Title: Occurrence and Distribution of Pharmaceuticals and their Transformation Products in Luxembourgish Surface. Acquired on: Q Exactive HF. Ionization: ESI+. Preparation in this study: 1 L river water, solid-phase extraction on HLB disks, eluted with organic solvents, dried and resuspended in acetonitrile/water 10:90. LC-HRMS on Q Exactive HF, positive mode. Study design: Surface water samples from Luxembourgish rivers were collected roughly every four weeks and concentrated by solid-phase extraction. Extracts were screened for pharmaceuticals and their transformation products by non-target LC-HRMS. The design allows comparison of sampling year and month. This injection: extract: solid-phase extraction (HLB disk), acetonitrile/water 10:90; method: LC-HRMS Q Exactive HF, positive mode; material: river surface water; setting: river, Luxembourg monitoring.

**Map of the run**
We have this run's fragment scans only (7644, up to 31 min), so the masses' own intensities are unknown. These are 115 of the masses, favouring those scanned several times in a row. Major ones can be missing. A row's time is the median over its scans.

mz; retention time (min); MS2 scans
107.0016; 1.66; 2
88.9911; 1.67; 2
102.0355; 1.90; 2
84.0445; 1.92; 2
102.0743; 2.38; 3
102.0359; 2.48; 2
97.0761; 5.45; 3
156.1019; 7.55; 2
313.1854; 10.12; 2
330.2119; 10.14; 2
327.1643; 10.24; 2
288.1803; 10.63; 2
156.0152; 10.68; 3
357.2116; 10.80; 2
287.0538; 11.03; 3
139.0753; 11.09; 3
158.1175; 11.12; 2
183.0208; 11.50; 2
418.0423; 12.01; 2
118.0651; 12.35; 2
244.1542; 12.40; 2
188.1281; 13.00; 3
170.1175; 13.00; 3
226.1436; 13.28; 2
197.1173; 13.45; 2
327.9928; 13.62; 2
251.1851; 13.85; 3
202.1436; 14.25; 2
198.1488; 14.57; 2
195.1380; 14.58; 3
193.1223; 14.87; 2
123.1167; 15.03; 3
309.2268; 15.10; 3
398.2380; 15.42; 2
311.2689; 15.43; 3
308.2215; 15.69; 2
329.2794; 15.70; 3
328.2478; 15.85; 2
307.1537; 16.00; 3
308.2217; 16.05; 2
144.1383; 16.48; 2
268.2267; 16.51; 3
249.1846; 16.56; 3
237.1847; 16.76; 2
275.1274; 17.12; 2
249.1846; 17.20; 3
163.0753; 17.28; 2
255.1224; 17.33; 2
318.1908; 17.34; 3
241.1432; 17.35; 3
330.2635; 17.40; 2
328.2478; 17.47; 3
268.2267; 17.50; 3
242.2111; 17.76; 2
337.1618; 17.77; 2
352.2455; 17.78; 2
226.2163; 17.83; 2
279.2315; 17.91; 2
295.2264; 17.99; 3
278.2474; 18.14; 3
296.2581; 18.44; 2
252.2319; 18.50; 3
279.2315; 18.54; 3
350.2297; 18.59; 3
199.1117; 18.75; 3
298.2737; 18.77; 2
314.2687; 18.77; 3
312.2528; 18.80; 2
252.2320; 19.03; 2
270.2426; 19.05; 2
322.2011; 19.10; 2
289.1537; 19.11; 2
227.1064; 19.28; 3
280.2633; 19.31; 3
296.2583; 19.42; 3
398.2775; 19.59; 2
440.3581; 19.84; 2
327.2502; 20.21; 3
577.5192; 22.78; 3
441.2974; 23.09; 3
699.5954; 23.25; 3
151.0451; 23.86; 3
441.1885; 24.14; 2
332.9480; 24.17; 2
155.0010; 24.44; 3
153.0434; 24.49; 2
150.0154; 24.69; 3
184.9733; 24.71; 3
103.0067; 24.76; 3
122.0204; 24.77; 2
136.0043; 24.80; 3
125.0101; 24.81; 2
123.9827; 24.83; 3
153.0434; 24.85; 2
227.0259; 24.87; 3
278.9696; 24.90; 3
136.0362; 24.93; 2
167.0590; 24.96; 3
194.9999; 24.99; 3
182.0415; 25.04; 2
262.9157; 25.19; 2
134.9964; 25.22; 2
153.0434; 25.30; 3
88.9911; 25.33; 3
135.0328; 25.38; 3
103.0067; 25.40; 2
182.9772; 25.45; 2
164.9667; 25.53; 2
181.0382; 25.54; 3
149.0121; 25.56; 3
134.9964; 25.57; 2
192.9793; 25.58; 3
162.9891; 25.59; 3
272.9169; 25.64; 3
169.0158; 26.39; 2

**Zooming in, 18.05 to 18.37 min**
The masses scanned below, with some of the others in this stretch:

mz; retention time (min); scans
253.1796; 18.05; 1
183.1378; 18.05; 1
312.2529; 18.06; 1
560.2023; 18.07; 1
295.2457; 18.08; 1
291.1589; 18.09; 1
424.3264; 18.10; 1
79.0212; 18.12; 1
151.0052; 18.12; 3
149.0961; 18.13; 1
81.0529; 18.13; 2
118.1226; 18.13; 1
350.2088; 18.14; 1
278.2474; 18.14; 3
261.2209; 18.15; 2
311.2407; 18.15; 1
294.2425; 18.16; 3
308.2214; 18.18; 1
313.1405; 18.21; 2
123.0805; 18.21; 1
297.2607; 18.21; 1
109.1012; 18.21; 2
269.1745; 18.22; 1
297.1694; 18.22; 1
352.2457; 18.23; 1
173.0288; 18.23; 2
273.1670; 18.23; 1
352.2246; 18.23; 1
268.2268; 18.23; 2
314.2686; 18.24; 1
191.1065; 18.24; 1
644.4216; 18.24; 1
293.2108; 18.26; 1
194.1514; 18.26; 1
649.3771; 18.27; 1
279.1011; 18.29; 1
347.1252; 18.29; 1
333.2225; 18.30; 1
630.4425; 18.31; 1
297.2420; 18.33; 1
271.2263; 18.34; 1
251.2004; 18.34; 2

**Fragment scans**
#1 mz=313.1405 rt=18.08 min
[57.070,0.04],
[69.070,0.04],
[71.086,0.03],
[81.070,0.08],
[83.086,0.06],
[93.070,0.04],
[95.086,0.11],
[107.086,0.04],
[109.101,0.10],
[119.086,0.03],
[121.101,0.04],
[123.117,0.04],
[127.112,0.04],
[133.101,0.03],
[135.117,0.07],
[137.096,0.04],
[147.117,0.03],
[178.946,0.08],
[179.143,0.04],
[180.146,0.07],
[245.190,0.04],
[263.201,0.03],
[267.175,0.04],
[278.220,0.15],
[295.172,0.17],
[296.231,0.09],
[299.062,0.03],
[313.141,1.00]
Ion formula C17H22NaO4+; adduct and structure open. This ion alone may not settle the call.
Annotated peaks:
  57.070: C4H9+
  69.070: C5H9+
  71.086: C5H11+
  81.070: C6H9+
  83.086: C6H11+
  93.070: C7H9+
  95.086: C7H11+
  107.086: C8H11+
  109.101: C8H13+
  119.086: C9H11+
  121.101: C9H13+
  123.117: C9H15+
  127.112: C8H15O+
  133.101: C10H13+
  135.117: C10H15+
  137.096: C9H13O+
  147.117: C11H15+
  179.143: C12H19O+
  313.141: C17H22NaO4+ (precursor)

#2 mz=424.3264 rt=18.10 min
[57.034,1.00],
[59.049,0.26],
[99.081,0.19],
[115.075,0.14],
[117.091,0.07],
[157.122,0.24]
Tentatively C=CCOCC(C)OCC(C)OCC(C)OCC(C)OCC(C)OCC(C)O (C21H42O7, [M+NH4]+). Likely class: Organooxygen compounds.
Possible structures for C21H42O7 [M+NH4]+ (probability):
  C=CCOCC(C)OCC(C)OCC(C)OCC(C)OCC(C)OCC(C)O: 60%
  C=CCOC(C)COC(C)COC(C)COC(C)COC(C)COC(C)CO (in silico): 3%
  not listed: 37%
Annotated peaks:
  57.034: C3H5O+
  59.049: C3H7O+
  99.081: C6H11O+
  115.075: C6H11O2+
  117.091: C6H13O2+
  157.122: C9H17O2+

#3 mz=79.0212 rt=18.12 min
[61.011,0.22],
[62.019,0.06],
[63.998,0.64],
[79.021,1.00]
Dimethyl sulfoxide, C[S+](C)[O-]; C2H6OS, [M+H]+. No standard was run.
Possible structures for C2H6OS [M+H]+ (probability):
  Dimethyl sulfoxide, C[S+](C)[O-]: 90%
  not listed: 10%
Annotated peaks:
  61.011: C2H5S+ (loss of H2O)
  79.021: C2H7OS+ (precursor)

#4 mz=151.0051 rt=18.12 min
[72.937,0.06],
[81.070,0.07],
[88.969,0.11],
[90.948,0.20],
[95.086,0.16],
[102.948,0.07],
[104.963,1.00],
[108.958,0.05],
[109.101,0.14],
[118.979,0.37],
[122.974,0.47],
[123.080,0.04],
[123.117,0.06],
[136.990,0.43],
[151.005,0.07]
Likely inorganic or metal-containing ion.

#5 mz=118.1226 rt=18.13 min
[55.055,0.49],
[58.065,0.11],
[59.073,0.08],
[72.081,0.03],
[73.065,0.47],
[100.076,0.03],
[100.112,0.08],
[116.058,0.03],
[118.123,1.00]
C6H16NO+; most likely C6H15NO as [M+H]+. No structure assigned.
Possible structures for C6H15NO [M+H]+ (probability):
  2-(Dimethylamino)-2-methylpropan-1-ol, CN(C)C(C)(C)CO: 10%
  4-(dimethylamino)butan-1-ol, CN(C)CCCCO: 8%
  not listed: 82%
Annotated peaks:
  55.055: C4H7+
  58.065: C3H8N+ (loss of C3H8O)
  72.081: C4H10N+ (loss of C2H6O)
  73.065: C4H9O+ (loss of C2H7N)
  100.112: C6H14N+ (loss of H2O)
  118.123: C6H16NO+ (precursor)

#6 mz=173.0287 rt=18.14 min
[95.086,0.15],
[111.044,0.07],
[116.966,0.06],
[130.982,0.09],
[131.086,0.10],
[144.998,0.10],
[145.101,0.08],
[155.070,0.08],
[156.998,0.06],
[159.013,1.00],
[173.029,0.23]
Low-mass fragments fit 111.044 C6H7O2+. No formula scored well. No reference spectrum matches.

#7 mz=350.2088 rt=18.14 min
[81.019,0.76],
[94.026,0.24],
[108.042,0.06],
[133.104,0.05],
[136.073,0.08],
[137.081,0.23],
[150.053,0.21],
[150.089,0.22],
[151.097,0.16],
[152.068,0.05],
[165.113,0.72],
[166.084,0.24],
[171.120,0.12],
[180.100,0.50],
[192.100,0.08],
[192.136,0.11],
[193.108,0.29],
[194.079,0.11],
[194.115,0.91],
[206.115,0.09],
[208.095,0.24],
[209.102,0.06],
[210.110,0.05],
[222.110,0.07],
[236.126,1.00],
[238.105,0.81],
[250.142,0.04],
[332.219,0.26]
Ion formula C18H33KNO3+; adduct and structure open. This ion alone may not settle the call.

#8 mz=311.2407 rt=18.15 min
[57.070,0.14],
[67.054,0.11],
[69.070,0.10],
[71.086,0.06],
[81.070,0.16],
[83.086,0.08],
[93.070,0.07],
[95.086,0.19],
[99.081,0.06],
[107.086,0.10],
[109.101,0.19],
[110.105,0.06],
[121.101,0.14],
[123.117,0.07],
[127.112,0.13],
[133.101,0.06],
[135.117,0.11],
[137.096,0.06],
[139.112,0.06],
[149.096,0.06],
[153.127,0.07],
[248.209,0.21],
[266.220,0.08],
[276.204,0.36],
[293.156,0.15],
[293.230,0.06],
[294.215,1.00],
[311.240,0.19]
Ion formula probably C18H32NO3+. The selected precursor is its M+1 isotope peak.

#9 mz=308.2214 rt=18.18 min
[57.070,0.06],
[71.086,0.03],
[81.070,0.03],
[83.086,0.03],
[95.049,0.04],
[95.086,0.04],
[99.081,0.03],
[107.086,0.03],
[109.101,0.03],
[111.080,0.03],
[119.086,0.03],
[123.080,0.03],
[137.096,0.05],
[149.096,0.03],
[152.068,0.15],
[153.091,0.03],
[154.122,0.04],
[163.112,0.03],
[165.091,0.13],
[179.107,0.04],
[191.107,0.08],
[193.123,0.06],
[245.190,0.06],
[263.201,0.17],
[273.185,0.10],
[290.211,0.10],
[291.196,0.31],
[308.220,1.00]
Mass differences fit NH3 to 291.196, H2O to 290.211, H2O + NH3 to 273.185, CH3NO to 263.201. Low-mass fragments fit 149.096 C10H13O+, 137.096 C9H13O+, 119.086 C9H11+, 109.101 C8H13+, 107.086 C8H11+, 99.081 C6H11O+, 95.086 C7H11+, 95.049 C6H7O+, 83.086 C6H11+, 81.070 C6H9+, 71.086 C5H11+, 57.070 C4H9+. No formula scored well. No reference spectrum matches.

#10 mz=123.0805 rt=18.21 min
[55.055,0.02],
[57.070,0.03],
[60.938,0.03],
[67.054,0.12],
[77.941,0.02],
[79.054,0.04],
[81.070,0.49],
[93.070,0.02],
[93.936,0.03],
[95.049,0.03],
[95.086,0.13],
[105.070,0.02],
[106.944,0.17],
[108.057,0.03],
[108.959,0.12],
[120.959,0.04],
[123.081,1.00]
C8H11O+; most likely C8H10O as [M+H]+. No structure assigned. Likely class: Phenols.
Possible structures for C8H10O [M+H]+ (probability):
  3,4-Xylenol, Cc1ccc(O)cc1C: 6%
  2-Methylbenzyl alcohol, Cc1ccccc1CO: 4%
  2,4-dimethylphenol, Cc1ccc(O)c(C)c1: 4%
  4-Ethylphenol, CCc1ccc(O)cc1: 4%
  2,6-Xylenol, Cc1cccc(C)c1O: 4%
  not listed: 78%
Annotated peaks:
  55.055: C4H7+ (loss of C4H4O)
  57.070: C4H9+ (loss of C4H2O)
  67.054: C5H7+ (loss of C3H4O)
  79.054: C6H7+ (loss of C2H4O)
  81.070: C6H9+ (loss of C2H2O)
  93.070: C7H9+ (loss of CH2O)
  95.049: C6H7O+ (loss of C2H4)
  95.086: C7H11+ (loss of CO)
  105.070: C8H9+ (loss of H2O)
  123.081: C8H11O+ (precursor)

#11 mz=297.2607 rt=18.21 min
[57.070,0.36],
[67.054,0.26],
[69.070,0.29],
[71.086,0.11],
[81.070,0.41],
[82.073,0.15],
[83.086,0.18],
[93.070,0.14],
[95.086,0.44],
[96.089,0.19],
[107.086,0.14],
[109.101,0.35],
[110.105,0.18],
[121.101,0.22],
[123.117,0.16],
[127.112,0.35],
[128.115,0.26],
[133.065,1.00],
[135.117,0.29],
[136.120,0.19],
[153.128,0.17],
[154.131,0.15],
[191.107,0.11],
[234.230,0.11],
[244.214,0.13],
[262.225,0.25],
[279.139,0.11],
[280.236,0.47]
Mass differences fit NH3 to 280.236, H2O + NH3 to 262.225. Low-mass fragments fit 123.117 C9H15+, 109.101 C8H13+, 95.086 C7H11+, 93.070 C7H9+, 83.086 C6H11+, 81.070 C6H9+, 71.086 C5H11+, 69.070 C5H9+, 67.054 C5H7+, 57.070 C4H9+. No formula scored well. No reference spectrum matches.

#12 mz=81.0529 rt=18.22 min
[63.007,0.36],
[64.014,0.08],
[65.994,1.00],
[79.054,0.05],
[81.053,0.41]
Ion formula probably C5H6N+. The selected precursor is its M+1 isotope peak.

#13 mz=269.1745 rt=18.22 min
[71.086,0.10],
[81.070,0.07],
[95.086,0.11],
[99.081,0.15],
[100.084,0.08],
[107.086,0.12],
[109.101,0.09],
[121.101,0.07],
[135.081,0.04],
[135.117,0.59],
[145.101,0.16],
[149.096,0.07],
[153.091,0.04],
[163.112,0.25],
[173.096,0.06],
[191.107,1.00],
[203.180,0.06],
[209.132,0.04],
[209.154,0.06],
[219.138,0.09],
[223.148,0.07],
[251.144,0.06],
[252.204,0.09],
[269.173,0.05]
C15H25O4+; most likely C15H24O4 as [M+H]+. No structure assigned.
Annotated peaks:
  71.086: C5H11+
  81.070: C6H9+
  95.086: C7H11+
  99.081: C6H11O+
  107.086: C8H11+
  109.101: C8H13+
  121.101: C9H13+
  135.081: C9H11O+
  135.117: C10H15+
  145.101: C11H13+
  149.096: C10H13O+
  153.091: C9H13O2+
  163.112: C11H15O+
  173.096: C12H13O+
  191.107: C12H15O2+
  209.154: C13H21O2+ (loss of C2H4O2)
  219.138: C14H19O2+
  269.173: C15H25O4+ (precursor)

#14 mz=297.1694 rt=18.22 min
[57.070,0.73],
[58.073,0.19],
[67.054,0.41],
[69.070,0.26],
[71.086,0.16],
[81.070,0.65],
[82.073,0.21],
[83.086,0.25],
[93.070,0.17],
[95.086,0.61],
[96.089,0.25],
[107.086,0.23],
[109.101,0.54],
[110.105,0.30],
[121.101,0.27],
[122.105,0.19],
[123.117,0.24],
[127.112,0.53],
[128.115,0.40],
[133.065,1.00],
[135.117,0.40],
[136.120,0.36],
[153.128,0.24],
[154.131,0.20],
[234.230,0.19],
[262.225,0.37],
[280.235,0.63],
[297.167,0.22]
Mass differences fit C6H10O5 to 135.117. Low-mass fragments fit 153.128 C10H17O+, 135.117 C10H15+, 127.112 C8H15O+, 123.117 C9H15+, 121.101 C9H13+, 109.101 C8H13+, 107.086 C8H11+, 95.086 C7H11+, 93.070 C7H9+, 83.086 C6H11+, 81.070 C6H9+, 71.086 C5H11+, 69.070 C5H9+, 67.054 C5H7+, 57.070 C4H9+. Tentative formulas, best first: C16H25O5+ 0.26. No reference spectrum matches.

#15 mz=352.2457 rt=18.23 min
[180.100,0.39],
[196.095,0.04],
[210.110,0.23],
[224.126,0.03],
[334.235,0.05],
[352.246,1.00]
Ion formula probably C18H35NNaO4+. This ion alone may not settle the call.
Annotated peaks:
  180.100: C8H15NNaO2+
  196.095: C8H15NNaO3+
  210.110: C9H17NNaO3+
  224.126: C10H19NNaO3+
  334.235: C18H33NNaO3+ (loss of H2O)
  352.246: C18H35NNaO4+ (precursor)

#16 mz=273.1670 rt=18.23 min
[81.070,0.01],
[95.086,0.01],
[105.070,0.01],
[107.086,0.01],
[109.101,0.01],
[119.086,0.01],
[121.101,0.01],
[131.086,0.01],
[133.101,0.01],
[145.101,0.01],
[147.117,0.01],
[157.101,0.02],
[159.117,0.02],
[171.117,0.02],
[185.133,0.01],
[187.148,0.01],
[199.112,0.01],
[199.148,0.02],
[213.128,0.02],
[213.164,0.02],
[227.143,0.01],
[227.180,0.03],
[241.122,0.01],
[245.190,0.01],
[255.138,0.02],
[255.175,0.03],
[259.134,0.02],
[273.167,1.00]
Low-mass fragments fit 171.117 C13H15+, 159.117 C12H15+, 157.101 C12H13+, 147.117 C11H15+, 145.101 C11H13+, 133.101 C10H13+, 131.086 C10H11+, 121.101 C9H13+, 119.086 C9H11+, 109.101 C8H13+, 107.086 C8H11+, 105.070 C8H9+, 95.086 C7H11+, 81.070 C6H9+. No formula scored well. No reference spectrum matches.

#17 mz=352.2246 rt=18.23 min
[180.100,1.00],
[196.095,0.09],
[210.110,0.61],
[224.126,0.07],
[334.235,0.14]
Ion formula C18H35KNO3+; adduct and structure open. This ion alone may not settle the call.

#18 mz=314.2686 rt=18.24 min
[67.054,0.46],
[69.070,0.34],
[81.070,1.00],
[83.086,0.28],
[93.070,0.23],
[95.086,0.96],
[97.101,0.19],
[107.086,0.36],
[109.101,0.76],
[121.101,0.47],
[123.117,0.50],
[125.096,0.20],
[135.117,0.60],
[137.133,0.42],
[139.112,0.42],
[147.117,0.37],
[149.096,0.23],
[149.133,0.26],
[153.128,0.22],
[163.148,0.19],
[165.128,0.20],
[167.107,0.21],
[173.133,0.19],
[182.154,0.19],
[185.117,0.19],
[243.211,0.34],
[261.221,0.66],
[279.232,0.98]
C18H36NO3+; most likely C18H32O3 as [M+NH4]+. No structure assigned.
Annotated peaks:
  67.054: C5H7+
  69.070: C5H9+
  81.070: C6H9+
  83.086: C6H11+
  93.070: C7H9+
  95.086: C7H11+
  97.101: C7H13+
  107.086: C8H11+
  109.101: C8H13+
  121.101: C9H13+
  123.117: C9H15+
  125.096: C8H13O+
  135.117: C10H15+
  137.133: C10H17+
  139.112: C9H15O+
  147.117: C11H15+
  149.096: C10H13O+
  149.133: C11H17+
  153.128: C10H17O+
  163.148: C12H19+
  165.128: C11H17O+
  167.107: C10H15O2+
  182.154: C11H20NO+
  185.117: C10H17O3+
  243.211: C18H27+
  261.221: C18H29O+ (loss of 2 H2O + NH3)
  279.232: C18H31O2+ (loss of H2O + NH3)

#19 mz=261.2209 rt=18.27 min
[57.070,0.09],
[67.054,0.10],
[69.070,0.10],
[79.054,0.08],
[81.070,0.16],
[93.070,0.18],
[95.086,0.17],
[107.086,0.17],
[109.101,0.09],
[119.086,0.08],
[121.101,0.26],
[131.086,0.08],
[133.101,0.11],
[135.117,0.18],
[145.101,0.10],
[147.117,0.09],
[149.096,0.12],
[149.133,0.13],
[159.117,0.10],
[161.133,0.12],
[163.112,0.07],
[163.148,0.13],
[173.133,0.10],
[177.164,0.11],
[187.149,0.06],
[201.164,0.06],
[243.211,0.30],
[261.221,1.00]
Ion formula C18H29O+; adduct and structure open. Likely class: Fatty Acyls.
Annotated peaks:
  57.070: C4H9+
  67.054: C5H7+
  69.070: C5H9+
  79.054: C6H7+
  81.070: C6H9+
  93.070: C7H9+
  95.086: C7H11+
  107.086: C8H11+
  109.101: C8H13+
  119.086: C9H11+
  121.101: C9H13+
  131.086: C10H11+
  133.101: C10H13+
  135.117: C10H15+
  145.101: C11H13+
  147.117: C11H15+
  149.096: C10H13O+
  149.133: C11H17+
  159.117: C12H15+
  161.133: C12H17+
  163.112: C11H15O+ (loss of C7H14)
  163.148: C12H19+ (loss of C6H10O)
  173.133: C13H17+ (loss of C5H12O)
  177.164: C13H21+ (loss of C5H8O)
  187.149: C14H19+ (loss of C4H10O)
  201.164: C15H21+ (loss of C3H8O)
  243.211: C18H27+ (loss of H2O)
  261.221: C18H29O+ (precursor)

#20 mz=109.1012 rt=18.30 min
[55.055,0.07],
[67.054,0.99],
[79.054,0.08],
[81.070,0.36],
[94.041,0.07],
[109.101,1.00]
Ion formula C8H13+; adduct and structure open.
Annotated peaks:
  55.055: C4H7+ (loss of C4H6)
  67.054: C5H7+ (loss of C3H6)
  79.054: C6H7+ (loss of C2H6)
  81.070: C6H9+ (loss of C2H4)
  109.101: C8H13+ (precursor)

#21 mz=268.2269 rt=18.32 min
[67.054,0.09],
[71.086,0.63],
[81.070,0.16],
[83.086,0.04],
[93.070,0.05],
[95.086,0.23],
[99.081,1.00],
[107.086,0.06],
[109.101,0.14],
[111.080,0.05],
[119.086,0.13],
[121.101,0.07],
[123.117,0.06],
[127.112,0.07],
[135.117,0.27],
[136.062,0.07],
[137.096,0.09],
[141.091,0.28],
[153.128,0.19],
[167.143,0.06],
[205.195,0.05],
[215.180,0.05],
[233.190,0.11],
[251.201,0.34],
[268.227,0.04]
Ion formula C16H30NO2+; adduct and structure open.
Annotated peaks:
  67.054: C5H7+
  71.086: C5H11+
  81.070: C6H9+
  83.086: C6H11+
  93.070: C7H9+
  95.086: C7H11+
  99.081: C6H11O+
  107.086: C8H11+
  109.101: C8H13+
  111.080: C7H11O+
  119.086: C9H11+
  121.101: C9H13+
  123.117: C9H15+
  127.112: C8H15O+
  135.117: C10H15+
  137.096: C9H13O+
  141.091: C8H13O2+
  153.128: C10H17O+
  167.143: C11H19O+
  205.195: C15H25+ (loss of CH5NO2)
  215.180: C16H23+ (loss of 2 H2O + NH3)
  233.190: C16H25O+ (loss of H2O + NH3)
  251.201: C16H27O2+ (loss of NH3)
  268.227: C16H30NO2+ (precursor)

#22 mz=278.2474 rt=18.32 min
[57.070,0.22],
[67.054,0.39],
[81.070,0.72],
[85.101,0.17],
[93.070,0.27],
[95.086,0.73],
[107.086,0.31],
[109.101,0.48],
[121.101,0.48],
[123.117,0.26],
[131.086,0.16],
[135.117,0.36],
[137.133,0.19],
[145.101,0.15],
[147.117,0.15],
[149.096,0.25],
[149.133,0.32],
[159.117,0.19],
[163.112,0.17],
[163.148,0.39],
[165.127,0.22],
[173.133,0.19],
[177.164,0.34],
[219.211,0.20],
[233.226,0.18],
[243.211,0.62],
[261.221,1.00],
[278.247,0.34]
Ion formula C18H32NO+; adduct and structure open.
Annotated peaks:
  57.070: C4H9+
  67.054: C5H7+
  81.070: C6H9+
  85.101: C6H13+
  93.070: C7H9+
  95.086: C7H11+
  107.086: C8H11+
  109.101: C8H13+
  121.101: C9H13+
  123.117: C9H15+
  131.086: C10H11+
  135.117: C10H15+
  137.133: C10H17+
  145.101: C11H13+
  147.117: C11H15+
  149.096: C10H13O+
  149.133: C11H17+
  163.112: C11H15O+
  163.148: C12H19+
  165.127: C11H17O+
  177.164: C13H21+
  219.211: C16H27+ (loss of C2H5NO)
  233.226: C17H29+ (loss of CH3NO)
  243.211: C18H27+ (loss of H2O + NH3)
  261.221: C18H29O+ (loss of NH3)
  278.247: C18H32NO+ (precursor)

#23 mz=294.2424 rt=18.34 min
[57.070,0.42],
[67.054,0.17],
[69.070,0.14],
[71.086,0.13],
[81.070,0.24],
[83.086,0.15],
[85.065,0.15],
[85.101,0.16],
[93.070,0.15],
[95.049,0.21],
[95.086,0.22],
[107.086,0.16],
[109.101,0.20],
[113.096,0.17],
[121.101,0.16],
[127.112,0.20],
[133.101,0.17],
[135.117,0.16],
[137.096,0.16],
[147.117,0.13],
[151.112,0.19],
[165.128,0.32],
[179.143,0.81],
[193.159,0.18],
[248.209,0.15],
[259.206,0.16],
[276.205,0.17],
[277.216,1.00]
Ion formula C18H32NO2+; adduct and structure open.
Annotated peaks:
  57.070: C4H9+
  67.054: C5H7+
  69.070: C5H9+
  71.086: C5H11+
  81.070: C6H9+
  83.086: C6H11+
  85.065: C5H9O+
  85.101: C6H13+
  93.070: C7H9+
  95.049: C6H7O+
  95.086: C7H11+
  107.086: C8H11+
  109.101: C8H13+
  113.096: C7H13O+
  121.101: C9H13+
  127.112: C8H15O+
  133.101: C10H13+
  135.117: C10H15+
  137.096: C9H13O+
  147.117: C11H15+
  151.112: C10H15O+
  165.128: C11H17O+
  179.143: C12H19O+
  193.159: C13H21O+
  259.206: C18H27O+ (loss of H2O + NH3)
  277.216: C18H29O2+ (loss of NH3)

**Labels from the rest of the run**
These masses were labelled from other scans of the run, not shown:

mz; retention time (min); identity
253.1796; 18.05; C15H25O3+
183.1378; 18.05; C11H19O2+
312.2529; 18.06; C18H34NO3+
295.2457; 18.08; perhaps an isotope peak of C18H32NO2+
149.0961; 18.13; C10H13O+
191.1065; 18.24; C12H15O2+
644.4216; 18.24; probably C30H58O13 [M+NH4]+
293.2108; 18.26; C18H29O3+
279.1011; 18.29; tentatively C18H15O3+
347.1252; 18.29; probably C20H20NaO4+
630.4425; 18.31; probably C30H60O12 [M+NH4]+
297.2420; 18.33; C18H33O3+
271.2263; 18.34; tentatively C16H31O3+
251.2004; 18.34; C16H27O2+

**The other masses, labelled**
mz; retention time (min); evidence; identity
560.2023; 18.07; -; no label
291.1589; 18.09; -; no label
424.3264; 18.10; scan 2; tentatively C=CCOCC(C)OCC(C)OCC(C)OCC(C)OCC(C)OCC(C)O, C21H42O7 [M+NH4]+, usually a lab contaminant
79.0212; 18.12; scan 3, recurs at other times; Dimethyl sulfoxide, C2H6OS [M+H]+, usually a lab contaminant (perhaps background, or a peak's tail)
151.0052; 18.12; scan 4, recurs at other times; probably an inorganic or metal-containing ion (perhaps background, or a peak's tail)
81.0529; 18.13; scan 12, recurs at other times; perhaps an isotope peak of C5H6N+ (perhaps background, or a peak's tail)
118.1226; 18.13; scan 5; probably C6H15NO [M+H]+
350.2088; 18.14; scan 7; probably C18H33KNO3+
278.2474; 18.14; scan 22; C18H32NO+
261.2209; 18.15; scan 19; C18H29O+
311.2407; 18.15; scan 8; perhaps an isotope peak of C18H32NO3+
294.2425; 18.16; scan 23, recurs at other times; C18H32NO2+ (perhaps background, or a peak's tail)
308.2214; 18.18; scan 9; no label
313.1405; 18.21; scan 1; probably C17H22NaO4+
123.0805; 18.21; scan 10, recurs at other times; probably C8H10O [M+H]+ (perhaps background, or a peak's tail)
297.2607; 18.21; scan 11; no label
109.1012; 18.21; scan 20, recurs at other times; C8H13+ (perhaps background, or a peak's tail)
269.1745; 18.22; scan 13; probably C15H24O4 [M+H]+
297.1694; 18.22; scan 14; no label
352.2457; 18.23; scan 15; tentatively C18H35NNaO4+
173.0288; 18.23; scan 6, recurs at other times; no label (perhaps background, or a peak's tail)
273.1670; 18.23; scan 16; no label
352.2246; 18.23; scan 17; probably C18H35KNO3+
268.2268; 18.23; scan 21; C16H30NO2+
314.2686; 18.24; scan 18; probably C18H32O3 [M+NH4]+
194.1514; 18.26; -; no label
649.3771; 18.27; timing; probably [M+Na]+ of the molecule that gives 644.4216 (C30H58O13)
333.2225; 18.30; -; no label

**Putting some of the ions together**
- At 18.24 min, 2 masses probably come from one molecule, C30H58O13: 644.4216 [M+NH4]+ and 649.3771 [M+Na]+.